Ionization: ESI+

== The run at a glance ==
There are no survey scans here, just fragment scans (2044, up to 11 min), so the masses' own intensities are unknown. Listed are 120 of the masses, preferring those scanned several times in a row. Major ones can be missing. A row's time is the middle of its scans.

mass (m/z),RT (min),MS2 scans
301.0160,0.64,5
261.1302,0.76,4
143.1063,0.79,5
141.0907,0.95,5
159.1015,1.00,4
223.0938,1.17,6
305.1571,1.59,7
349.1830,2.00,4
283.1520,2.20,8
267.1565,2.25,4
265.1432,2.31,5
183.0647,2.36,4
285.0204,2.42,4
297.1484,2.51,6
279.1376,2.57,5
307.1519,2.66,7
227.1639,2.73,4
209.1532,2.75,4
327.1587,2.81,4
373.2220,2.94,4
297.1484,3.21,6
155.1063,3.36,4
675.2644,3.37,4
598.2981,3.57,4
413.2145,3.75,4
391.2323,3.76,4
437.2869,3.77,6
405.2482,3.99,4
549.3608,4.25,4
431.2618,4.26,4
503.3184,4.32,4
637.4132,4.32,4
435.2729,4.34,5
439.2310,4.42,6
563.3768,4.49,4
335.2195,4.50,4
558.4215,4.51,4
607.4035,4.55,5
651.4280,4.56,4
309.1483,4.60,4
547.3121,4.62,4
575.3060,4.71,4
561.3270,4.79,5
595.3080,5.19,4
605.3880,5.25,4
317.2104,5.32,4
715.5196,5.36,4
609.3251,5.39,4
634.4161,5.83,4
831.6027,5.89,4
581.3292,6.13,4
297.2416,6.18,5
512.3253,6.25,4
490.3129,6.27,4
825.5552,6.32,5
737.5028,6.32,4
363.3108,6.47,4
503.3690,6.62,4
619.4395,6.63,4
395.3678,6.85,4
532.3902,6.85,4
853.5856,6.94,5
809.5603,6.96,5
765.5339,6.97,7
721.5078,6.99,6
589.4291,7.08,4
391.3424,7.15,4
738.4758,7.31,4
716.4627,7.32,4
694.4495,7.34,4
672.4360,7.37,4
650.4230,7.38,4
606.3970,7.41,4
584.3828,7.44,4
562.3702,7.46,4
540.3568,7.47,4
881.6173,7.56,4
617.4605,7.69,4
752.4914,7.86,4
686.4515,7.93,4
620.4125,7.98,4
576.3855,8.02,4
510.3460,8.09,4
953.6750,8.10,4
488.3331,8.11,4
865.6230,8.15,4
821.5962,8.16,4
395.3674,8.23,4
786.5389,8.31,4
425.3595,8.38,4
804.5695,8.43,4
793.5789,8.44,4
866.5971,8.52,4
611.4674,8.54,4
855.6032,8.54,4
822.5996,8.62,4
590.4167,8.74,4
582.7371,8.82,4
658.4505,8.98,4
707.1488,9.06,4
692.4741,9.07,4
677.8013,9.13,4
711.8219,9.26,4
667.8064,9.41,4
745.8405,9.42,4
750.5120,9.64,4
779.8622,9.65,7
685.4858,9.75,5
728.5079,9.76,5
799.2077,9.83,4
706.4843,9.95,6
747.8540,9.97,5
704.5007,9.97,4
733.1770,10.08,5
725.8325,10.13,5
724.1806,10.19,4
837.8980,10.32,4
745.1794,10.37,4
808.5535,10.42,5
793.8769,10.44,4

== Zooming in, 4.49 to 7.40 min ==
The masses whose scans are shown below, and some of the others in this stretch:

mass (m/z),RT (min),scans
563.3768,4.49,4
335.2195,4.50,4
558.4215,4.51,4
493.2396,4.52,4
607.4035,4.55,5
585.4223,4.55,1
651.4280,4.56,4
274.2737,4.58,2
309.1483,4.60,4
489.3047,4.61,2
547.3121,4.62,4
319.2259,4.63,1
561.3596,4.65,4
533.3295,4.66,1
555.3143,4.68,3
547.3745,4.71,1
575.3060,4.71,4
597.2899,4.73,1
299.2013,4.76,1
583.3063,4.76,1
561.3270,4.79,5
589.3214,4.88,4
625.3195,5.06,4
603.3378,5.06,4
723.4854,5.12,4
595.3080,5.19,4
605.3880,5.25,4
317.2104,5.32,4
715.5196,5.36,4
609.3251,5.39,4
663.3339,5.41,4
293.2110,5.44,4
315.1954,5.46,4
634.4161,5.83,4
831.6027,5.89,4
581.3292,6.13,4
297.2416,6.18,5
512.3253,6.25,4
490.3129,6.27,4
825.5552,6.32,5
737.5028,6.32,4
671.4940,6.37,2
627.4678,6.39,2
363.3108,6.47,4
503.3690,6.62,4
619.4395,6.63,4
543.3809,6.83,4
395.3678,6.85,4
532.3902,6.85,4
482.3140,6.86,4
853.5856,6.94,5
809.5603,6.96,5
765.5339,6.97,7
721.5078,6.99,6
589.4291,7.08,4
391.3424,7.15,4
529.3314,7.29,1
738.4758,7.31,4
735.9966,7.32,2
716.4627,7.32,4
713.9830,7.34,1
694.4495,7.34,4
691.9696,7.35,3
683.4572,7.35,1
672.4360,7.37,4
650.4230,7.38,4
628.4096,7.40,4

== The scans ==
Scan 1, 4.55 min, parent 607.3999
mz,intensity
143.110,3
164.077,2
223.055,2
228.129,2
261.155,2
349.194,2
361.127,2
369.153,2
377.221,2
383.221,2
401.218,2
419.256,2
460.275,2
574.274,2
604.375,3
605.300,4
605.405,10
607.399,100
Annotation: Best ion formula, uncertain: C29H60NaO11+. Another ion of the same compound would help confirm this.

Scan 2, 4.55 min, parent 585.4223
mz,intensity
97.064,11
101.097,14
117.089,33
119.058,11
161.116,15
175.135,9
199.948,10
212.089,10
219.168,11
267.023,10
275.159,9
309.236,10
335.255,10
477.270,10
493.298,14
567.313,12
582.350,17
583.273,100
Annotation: Best ion formula, uncertain: C29H61O11+. This scan alone may not settle the call. Some main peaks are unassigned, so the spectrum may be mixed.

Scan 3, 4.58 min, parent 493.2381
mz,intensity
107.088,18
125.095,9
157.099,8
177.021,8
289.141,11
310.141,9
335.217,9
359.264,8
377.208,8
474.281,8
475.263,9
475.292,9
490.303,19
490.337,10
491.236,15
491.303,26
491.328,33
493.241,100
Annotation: Best ion formula, uncertain: C24H38NaO9+. Another ion of the same compound would help confirm this.

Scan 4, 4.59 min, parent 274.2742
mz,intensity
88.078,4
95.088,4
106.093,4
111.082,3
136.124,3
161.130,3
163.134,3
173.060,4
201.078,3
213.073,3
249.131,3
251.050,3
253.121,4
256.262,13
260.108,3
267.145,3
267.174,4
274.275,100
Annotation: Ion formula C16H36NO2+; adduct and structure open.

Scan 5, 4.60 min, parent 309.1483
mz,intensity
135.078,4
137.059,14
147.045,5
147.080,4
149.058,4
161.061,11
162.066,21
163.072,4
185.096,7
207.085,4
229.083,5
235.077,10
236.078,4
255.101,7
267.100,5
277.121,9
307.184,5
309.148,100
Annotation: Ion formula C20H21O3+; adduct and structure open. This scan alone may not settle the call.

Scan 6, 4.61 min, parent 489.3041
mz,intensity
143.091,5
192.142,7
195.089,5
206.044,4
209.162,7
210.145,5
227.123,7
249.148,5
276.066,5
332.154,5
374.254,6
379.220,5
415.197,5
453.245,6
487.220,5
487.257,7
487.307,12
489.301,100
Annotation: Best ion formula, uncertain: C23H46NaO9+. Another ion of the same compound would help confirm this.

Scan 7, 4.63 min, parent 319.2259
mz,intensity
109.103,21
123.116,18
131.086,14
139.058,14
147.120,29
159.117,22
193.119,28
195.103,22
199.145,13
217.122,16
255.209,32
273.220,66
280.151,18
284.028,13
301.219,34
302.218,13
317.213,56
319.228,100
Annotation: Ion C20H31O3+, likely [M+H]+ of C20H30O3; structure open.

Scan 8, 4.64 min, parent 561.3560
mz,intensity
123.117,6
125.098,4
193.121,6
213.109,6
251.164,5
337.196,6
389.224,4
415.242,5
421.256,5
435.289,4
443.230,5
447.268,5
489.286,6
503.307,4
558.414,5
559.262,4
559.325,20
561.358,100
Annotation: Small ions: 123.117 C9H15+.

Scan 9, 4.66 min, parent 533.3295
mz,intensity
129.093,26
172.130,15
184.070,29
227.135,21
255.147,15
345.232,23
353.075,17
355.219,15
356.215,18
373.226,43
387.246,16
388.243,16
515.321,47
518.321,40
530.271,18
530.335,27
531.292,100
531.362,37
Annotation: Best ion formula, uncertain: C27H49O10+. This scan alone may not settle the call. Some main peaks are unassigned, so the spectrum may be mixed.

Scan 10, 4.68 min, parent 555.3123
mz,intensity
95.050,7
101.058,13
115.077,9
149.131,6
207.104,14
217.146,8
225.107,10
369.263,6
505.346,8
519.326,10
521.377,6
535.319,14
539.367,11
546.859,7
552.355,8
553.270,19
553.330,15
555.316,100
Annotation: Best ion formula, uncertain: C27H48NaO10+. Another ion of the same compound would help confirm this.

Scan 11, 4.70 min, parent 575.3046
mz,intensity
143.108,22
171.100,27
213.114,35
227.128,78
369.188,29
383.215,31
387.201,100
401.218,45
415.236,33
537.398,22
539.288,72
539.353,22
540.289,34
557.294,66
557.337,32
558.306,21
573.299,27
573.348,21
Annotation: Best ion formula, uncertain: C28H47O12+. This scan alone may not settle the call.

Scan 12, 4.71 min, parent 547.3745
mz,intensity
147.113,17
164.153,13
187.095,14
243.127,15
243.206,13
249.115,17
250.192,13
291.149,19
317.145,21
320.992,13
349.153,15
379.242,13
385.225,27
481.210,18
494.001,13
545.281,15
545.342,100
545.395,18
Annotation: Small ions: 147.113 C6H15N2O2+.

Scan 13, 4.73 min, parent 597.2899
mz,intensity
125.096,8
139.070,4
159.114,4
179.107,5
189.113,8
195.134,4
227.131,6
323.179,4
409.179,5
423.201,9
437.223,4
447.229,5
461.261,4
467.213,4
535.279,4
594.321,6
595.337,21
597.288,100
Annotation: Best ion formula, uncertain: C28H46NaO12+. This scan alone may not settle the call.

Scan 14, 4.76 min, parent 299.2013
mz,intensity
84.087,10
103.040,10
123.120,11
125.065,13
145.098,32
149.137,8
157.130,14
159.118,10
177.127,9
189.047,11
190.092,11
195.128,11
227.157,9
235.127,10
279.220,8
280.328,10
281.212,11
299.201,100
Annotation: Best ion formula, uncertain: C20H27O2+. This scan alone may not settle the call.

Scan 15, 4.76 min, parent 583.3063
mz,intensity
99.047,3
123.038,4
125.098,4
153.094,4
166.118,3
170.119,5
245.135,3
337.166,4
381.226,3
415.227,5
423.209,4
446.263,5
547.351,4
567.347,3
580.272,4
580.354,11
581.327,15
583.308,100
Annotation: Best ion formula, uncertain: C28H48NaO11+. Another ion of the same compound would help confirm this.

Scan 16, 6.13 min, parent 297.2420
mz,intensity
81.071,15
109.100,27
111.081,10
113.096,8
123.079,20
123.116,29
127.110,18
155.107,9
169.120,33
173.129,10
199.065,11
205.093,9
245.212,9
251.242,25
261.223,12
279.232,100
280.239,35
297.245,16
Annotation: Ion formula C18H33O3+; adduct and structure open.
Peak assignments: 109.100 C8H13+; 113.096 C7H13O+; 123.116 C9H15+; 155.107 C9H15O2+; 279.232 C18H31O2+; 297.245 C18H33O3+ precursor

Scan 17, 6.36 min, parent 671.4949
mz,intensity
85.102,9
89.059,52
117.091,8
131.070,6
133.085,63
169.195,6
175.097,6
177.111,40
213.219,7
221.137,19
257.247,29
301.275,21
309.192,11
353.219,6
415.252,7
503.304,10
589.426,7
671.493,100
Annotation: Ion C34H71O12+, likely [M+H]+ of C34H70O12; structure open.
Chance of each structure for C34H70O12 [M+H]+: CCCCCCCCCCCCOCCOCCOCCOCCOCCOCCOCCOCCOCCOCCOCCO (45%); none of these (55%)
Peak assignments: 85.102 C6H13+; 89.059 C4H9O2+; 117.091 C6H13O2+; 131.070 C6H11O3+; 133.085 C6H13O3+; 169.195 C12H25+; 175.097 C8H15O4+; 177.111 C8H17O4+; 221.137 C10H21O5+; 257.247 C16H33O2+; 415.252 C18H39O10+; 503.304 C22H47O12+; 671.493 C34H71O12+ precursor

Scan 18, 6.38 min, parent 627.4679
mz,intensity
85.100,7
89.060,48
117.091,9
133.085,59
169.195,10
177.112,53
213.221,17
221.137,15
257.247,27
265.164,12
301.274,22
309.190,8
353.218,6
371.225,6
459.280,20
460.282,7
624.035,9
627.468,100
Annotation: Ion C32H67O11+, likely [M+H]+ of C32H66O11; structure open. Class: Organooxygen compounds.
Chance of each structure for C32H66O11 [M+H]+: CCCCCCCCCCCCOCCOCCOCCOCCOCCOCCOCCOCCOCCOCCO (46%); none of these (54%)
Peak assignments: 85.100 C6H13+; 89.060 C4H9O2+; 117.091 C6H13O2+; 133.085 C6H13O3+; 169.195 C12H25+; 177.112 C8H17O4+; 213.221 C14H29O+; 221.137 C10H21O5+; 257.247 C16H33O2+; 265.164 C12H25O6+; 301.274 C18H37O3+; 309.190 C14H29O7+; 371.225 C16H35O9+; 459.280 C20H43O11+; 627.468 C32H67O11+ precursor

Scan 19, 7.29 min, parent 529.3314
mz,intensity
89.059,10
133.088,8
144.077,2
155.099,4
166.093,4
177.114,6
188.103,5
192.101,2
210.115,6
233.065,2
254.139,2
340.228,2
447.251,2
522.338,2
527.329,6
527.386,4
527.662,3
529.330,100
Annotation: Small ions: 144.077 C5H10N3O2+, 89.059 C4H9O2+.

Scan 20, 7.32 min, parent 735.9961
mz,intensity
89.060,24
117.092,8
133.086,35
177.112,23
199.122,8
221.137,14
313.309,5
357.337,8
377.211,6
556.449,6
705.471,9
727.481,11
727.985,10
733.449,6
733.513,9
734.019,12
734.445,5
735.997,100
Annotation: Small ions: 133.086 C6H13O3+, 89.060 C4H9O2+.

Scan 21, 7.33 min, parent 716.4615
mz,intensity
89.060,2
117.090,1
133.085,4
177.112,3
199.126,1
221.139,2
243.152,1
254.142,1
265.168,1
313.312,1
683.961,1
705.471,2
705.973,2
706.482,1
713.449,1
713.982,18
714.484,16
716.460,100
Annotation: Best ion formula, uncertain: C34H70NO12S+. This scan alone may not settle the call.

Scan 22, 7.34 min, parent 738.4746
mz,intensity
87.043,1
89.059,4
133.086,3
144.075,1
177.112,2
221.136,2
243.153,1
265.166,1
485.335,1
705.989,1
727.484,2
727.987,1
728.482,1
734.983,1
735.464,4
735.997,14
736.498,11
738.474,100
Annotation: Small ions: 133.086 C6H13O3+, 89.059 C4H9O2+, 87.043 C4H7O2+.

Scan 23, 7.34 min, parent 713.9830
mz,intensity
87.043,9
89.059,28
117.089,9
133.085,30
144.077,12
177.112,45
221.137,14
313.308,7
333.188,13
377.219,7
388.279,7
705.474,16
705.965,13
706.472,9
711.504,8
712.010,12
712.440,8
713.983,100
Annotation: Small ions: 89.059 C4H9O2+, 87.043 C4H7O2+.

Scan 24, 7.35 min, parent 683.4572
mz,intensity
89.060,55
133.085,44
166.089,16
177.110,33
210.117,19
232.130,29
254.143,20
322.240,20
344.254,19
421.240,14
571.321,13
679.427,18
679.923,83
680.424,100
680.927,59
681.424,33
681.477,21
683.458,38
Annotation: Small ions: 89.060 C4H9O2+.

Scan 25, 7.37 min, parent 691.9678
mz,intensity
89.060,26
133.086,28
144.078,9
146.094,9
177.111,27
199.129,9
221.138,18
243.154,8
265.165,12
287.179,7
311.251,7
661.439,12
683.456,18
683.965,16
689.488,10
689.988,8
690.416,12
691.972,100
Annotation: Small ions: 133.086 C6H13O3+, 89.060 C4H9O2+.

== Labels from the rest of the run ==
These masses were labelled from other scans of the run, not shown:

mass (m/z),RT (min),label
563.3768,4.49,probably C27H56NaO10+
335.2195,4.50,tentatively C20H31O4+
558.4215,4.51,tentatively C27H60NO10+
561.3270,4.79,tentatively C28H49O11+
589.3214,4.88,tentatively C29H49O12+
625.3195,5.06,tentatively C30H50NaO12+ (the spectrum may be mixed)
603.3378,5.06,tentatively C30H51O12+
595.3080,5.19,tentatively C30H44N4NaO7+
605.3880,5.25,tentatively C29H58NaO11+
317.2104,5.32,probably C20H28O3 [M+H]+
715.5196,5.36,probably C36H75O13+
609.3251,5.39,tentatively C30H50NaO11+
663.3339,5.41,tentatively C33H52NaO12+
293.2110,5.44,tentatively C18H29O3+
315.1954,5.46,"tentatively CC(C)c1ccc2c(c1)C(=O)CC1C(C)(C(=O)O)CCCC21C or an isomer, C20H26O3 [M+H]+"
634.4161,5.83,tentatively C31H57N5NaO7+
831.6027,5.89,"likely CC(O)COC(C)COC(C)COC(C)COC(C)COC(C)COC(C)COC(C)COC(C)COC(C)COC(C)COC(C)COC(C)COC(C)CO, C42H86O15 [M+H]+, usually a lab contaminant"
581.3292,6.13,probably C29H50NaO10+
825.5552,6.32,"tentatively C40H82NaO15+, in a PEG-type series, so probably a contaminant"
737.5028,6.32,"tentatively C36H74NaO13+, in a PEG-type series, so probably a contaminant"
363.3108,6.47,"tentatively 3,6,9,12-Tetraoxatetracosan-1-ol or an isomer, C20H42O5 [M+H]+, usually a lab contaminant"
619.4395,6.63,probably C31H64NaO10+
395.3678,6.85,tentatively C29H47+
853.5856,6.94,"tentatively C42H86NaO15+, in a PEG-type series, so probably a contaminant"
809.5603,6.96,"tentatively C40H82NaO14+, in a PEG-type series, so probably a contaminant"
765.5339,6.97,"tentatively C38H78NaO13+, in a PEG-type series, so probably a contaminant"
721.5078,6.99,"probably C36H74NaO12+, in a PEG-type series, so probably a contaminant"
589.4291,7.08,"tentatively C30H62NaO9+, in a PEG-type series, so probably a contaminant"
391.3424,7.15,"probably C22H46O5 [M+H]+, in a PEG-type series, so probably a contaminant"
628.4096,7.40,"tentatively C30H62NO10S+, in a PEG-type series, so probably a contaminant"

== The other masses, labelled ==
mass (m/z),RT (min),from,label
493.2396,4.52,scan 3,tentatively C24H38NaO9+
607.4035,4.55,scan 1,tentatively C29H60NaO11+
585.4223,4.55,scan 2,tentatively C29H61O11+ (the spectrum may be mixed)
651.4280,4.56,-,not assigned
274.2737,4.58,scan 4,probably C16H36NO2+
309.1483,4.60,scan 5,probably C20H21O3+
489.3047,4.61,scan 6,tentatively C23H46NaO9+
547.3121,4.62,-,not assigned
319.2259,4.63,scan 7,probably C20H30O3 [M+H]+
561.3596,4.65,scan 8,not assigned
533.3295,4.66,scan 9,tentatively C27H49O10+ (the spectrum may be mixed)
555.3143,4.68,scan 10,tentatively C27H48NaO10+
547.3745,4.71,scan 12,not assigned
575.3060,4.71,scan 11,tentatively C28H47O12+
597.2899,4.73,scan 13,tentatively C28H46NaO12+
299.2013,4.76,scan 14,tentatively C20H27O2+
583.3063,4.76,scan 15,tentatively C28H48NaO11+
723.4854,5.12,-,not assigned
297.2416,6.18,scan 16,C18H33O3+
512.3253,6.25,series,"probably an ethoxylated polymer, in a series with steps of C2H4O"
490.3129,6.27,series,"probably an ethoxylated polymer, in a series with steps of C2H4O"
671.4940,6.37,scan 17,"probably C34H70O12 [M+H]+, in a PEG-type series, so probably a contaminant"
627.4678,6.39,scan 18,"probably C32H66O11 [M+H]+, in a PEG-type series, so probably a contaminant"
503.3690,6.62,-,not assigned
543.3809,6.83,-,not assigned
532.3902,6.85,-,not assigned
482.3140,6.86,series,"probably an ethoxylated polymer, in a series with steps of C2H4O"
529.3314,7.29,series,"probably an ethoxylated polymer, in a series with steps of C2H4O"
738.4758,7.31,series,"probably an ethoxylated polymer, in a series with steps of C2H4O"
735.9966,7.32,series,"probably an ethoxylated polymer, in a series with steps of C2H4O"
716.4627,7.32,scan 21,"tentatively C34H70NO12S+, in a PEG-type series, so probably a contaminant"
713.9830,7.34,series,"probably an ethoxylated polymer, in a series with steps of C2H4O"
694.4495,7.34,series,"probably an ethoxylated polymer, in a series with steps of C2H4O"
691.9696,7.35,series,"probably an ethoxylated polymer, in a series with steps of C2H4O"
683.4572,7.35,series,"probably an ethoxylated polymer, in a series with steps of C2H4O"
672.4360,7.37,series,"probably an ethoxylated polymer, in a series with steps of C2H4O"
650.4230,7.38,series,"probably an ethoxylated polymer, in a series with steps of C2H4O"